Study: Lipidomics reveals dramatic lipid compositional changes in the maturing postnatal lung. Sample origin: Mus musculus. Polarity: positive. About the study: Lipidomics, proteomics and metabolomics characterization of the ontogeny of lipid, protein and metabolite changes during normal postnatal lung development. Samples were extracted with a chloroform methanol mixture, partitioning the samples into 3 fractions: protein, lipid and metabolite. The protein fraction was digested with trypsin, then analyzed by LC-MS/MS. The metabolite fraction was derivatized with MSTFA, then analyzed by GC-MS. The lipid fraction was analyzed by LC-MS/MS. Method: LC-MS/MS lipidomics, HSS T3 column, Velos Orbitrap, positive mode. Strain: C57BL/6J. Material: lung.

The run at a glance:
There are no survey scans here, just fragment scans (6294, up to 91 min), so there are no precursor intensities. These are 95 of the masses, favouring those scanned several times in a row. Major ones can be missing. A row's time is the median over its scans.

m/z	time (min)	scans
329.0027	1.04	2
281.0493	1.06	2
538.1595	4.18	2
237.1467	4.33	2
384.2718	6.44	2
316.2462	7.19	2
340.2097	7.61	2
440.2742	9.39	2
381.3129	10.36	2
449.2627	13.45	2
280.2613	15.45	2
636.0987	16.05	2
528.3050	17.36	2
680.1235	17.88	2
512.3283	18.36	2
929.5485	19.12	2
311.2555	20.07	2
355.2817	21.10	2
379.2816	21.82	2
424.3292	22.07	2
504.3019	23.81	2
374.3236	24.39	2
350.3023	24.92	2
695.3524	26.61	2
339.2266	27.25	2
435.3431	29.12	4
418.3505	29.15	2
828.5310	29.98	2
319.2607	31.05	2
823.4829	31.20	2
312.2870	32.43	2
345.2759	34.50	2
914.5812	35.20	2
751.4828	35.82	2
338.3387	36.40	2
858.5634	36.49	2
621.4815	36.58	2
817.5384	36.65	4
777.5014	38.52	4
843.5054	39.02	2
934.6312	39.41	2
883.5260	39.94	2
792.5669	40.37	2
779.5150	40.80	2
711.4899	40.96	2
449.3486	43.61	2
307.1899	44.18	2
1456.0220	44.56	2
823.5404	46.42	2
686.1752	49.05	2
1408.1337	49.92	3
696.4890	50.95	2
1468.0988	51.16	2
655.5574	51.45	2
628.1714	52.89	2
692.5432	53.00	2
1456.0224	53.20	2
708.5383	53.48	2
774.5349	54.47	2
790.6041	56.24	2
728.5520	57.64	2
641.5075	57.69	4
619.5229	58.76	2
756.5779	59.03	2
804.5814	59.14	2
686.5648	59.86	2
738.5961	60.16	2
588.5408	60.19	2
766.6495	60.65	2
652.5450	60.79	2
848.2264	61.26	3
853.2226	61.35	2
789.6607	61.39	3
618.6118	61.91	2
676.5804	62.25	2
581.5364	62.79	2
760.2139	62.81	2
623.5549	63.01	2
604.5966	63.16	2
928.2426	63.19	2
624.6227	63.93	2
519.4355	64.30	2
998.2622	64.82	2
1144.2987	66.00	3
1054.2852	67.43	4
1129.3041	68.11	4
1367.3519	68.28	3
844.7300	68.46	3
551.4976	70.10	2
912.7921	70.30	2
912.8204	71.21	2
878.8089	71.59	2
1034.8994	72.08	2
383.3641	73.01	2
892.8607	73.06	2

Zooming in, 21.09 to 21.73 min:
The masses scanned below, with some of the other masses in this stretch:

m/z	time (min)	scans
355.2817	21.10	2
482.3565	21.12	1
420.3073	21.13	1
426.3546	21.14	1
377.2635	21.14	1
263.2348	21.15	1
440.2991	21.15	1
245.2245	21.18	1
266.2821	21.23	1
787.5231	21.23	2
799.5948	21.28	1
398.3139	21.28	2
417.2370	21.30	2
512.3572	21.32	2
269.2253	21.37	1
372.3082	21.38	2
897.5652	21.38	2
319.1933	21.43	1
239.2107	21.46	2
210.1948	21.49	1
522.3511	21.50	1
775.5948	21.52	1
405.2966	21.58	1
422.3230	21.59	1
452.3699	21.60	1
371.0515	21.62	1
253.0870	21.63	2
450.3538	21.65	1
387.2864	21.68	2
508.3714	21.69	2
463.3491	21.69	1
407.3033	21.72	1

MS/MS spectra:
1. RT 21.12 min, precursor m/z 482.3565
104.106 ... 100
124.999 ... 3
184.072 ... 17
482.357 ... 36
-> Peaks explained: 184.072 C5H15NO4P+, 104.106 C5H14NO+. Probably LPC O-16:0, C24H52NO6P, as [M+H]+.

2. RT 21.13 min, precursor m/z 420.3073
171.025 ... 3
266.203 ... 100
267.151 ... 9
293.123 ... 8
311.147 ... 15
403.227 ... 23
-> Ion formula probably C25H42NO4+. This scan alone may not settle the call. Some main peaks are unassigned, so the spectrum may be mixed.

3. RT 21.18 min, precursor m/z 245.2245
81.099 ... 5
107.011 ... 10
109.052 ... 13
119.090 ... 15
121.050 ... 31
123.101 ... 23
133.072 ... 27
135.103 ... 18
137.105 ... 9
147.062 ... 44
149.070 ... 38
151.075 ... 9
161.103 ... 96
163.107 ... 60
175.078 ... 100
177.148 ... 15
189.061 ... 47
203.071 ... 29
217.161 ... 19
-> The ion is C18H29+. This scan alone may not settle the call. Some main peaks are unassigned, so the spectrum may be mixed.

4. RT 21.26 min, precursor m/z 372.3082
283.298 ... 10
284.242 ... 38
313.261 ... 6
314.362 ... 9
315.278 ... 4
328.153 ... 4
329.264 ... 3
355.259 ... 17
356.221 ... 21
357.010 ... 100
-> Ion formula probably C21H42NO4+. Some main peaks are unassigned, so the spectrum may be mixed.

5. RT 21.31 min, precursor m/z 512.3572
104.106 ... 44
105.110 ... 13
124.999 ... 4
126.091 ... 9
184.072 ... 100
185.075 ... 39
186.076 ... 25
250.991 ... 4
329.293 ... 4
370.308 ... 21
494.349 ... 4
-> Low-mass fragments fit 126.091 C7H12NO+, 104.106 C5H14NO+. No confident formula. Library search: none.

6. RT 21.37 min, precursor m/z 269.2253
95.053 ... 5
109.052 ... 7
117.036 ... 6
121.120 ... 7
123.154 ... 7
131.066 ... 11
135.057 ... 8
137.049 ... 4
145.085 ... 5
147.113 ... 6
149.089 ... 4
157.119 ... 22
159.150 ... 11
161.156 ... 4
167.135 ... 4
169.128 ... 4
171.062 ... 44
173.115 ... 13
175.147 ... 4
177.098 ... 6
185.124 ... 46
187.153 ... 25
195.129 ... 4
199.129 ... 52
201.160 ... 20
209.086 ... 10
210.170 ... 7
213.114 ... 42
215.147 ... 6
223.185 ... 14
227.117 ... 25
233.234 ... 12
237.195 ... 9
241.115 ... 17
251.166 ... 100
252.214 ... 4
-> Mass differences fit C2H6O to 223.185. No confident formula. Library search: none.

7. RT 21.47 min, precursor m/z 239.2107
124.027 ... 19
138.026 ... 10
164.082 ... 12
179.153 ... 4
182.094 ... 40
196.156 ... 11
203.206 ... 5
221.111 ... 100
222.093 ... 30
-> The ion is C14H27N2O+. This scan alone may not settle the call. Some main peaks are unassigned, so the spectrum may be mixed.

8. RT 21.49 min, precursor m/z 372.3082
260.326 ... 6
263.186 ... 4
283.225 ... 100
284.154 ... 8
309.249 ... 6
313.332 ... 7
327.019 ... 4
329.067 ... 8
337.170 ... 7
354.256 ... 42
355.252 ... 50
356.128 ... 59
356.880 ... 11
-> Ion formula probably C21H42NO4+. Some main peaks are unassigned, so the spectrum may be mixed.

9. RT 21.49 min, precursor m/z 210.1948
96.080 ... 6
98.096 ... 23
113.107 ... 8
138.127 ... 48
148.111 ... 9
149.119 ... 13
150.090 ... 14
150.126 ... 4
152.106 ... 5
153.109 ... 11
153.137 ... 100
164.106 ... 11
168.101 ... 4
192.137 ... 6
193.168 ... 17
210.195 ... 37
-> Mass differences fit NH3 to 193.168. Likely formula C12H23N3 ([M+H]+, ion C12H24N3+).

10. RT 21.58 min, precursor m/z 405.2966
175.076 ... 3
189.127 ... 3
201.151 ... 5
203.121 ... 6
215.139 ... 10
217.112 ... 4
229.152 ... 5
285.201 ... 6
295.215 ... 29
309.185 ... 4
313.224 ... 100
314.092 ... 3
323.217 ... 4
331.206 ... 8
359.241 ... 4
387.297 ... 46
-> The ion is C25H41O4+. This scan alone may not settle the call. Some main peaks are unassigned, so the spectrum may be mixed.

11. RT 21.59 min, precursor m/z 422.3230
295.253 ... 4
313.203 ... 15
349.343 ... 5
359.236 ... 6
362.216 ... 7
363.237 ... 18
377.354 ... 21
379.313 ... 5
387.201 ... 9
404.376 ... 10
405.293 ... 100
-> Ion formula probably C25H44NO4+.

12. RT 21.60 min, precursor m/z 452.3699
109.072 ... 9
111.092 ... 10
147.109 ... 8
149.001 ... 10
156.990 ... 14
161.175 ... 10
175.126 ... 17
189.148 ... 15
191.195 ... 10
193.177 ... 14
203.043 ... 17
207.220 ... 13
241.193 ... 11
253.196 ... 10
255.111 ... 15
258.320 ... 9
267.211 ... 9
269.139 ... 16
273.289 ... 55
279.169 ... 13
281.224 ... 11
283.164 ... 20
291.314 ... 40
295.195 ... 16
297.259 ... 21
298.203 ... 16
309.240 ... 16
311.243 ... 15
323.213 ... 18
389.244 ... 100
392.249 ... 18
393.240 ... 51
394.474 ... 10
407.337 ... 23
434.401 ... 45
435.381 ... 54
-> Ion formula probably C27H50NO4+.

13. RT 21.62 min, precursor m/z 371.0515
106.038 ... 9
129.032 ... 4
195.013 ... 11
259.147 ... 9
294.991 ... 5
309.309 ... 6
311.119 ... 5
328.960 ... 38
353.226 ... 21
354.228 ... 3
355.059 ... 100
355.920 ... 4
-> Likely metal adduct ion. This scan alone may not settle the call.

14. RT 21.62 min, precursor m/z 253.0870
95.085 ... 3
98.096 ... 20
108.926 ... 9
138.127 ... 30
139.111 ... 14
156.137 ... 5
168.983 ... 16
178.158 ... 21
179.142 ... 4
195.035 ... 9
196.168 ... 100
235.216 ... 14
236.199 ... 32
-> Low-mass fragments fit 139.111 C9H15O+. No confident formula. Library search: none.

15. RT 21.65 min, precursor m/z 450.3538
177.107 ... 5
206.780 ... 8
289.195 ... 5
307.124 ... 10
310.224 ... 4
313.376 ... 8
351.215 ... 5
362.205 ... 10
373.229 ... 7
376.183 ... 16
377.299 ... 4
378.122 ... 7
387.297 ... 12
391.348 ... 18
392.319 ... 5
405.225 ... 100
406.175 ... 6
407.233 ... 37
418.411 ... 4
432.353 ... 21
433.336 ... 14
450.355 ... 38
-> Ion formula probably C27H48NO4+. This scan alone may not settle the call. Some main peaks are unassigned, so the spectrum may be mixed.

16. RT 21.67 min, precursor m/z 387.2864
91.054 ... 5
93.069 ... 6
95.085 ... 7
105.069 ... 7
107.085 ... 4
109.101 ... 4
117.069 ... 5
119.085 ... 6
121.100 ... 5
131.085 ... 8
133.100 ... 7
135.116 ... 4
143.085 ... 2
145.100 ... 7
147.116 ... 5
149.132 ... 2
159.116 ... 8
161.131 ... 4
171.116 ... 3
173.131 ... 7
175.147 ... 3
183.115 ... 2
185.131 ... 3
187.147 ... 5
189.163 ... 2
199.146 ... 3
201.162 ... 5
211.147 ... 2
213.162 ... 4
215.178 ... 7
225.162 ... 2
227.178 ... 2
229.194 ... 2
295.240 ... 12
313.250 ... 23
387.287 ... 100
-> Assigned ions: 313.250 C22H33O+, 295.240 C22H31+, 173.131 C13H17+, 159.116 C12H15+, 131.085 C10H11+, 105.069 C8H9+. A weak lead: MG 22:5, C25H40O4, [M+H-H2O]+.

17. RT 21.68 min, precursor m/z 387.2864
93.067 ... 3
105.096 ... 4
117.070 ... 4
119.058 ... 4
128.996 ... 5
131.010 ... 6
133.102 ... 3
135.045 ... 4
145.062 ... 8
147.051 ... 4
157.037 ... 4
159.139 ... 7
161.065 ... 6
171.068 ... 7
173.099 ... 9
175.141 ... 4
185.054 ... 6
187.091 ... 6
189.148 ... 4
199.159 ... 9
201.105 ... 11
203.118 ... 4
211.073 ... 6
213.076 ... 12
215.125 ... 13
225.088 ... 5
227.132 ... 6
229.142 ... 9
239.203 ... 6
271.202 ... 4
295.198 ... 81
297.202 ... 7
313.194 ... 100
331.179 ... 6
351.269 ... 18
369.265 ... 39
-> The ion is C25H39O3+. This scan alone may not settle the call. Some main peaks are unassigned, so the spectrum may be mixed.

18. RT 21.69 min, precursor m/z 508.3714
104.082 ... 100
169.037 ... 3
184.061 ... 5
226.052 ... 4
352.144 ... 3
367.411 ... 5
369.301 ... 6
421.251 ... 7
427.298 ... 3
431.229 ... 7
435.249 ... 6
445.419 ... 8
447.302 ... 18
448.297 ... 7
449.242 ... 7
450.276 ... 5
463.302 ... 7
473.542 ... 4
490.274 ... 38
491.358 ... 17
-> Ion formula probably C26H55NO6P+.

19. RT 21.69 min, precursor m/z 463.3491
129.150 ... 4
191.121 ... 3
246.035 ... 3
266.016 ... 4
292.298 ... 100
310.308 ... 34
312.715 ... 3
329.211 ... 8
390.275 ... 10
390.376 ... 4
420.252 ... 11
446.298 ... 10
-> Candidate ion formulas, none certain: C27H47N2O4+ 0.28. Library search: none.

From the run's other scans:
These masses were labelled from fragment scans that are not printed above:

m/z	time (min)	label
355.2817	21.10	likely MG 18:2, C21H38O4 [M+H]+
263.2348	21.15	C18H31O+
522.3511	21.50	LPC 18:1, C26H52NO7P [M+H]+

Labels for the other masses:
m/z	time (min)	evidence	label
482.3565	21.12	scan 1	likely LPC O-16:0, C24H52NO6P [M+H]+
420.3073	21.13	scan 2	tentatively C25H42NO4+ (the spectrum may be mixed)
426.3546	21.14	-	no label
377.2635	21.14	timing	probably [M+Na]+ of the molecule that gives 355.2817 (likely MG 18:2)
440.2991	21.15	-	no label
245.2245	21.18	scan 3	probably C18H29+ (the spectrum may be mixed)
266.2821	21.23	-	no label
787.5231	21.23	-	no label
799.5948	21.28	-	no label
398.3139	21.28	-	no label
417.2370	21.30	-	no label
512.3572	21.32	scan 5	no label
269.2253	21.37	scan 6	no label
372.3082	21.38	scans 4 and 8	tentatively C21H42NO4+ (the spectrum may be mixed)
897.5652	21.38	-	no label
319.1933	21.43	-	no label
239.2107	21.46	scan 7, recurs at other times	probably C14H27N2O+ (the spectrum may be mixed) (perhaps background, or a peak's tail)
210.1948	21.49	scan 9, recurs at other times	probably C12H23N3 [M+H]+ (perhaps background, or a peak's tail)
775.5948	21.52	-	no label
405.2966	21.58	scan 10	probably C25H41O4+ (the spectrum may be mixed)
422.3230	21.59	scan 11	tentatively C25H44NO4+
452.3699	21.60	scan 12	tentatively C27H50NO4+
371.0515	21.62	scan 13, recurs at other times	probably a metal adduct ion (perhaps background, or a peak's tail)
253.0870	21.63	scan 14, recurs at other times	no label (perhaps background, or a peak's tail)
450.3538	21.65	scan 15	tentatively C27H48NO4+ (the spectrum may be mixed)
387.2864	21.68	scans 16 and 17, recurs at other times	tentatively MG 22:5, C25H40O4 [M+H-H2O]+ (perhaps background, or a peak's tail)
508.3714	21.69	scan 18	tentatively C26H55NO6P+
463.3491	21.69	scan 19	no label
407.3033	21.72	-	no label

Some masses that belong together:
- At 21.10 min, 2 masses probably come from one molecule, likely MG 18:2 (C21H38O4): 355.2817 [M+H]+ and 377.2635 [M+Na]+.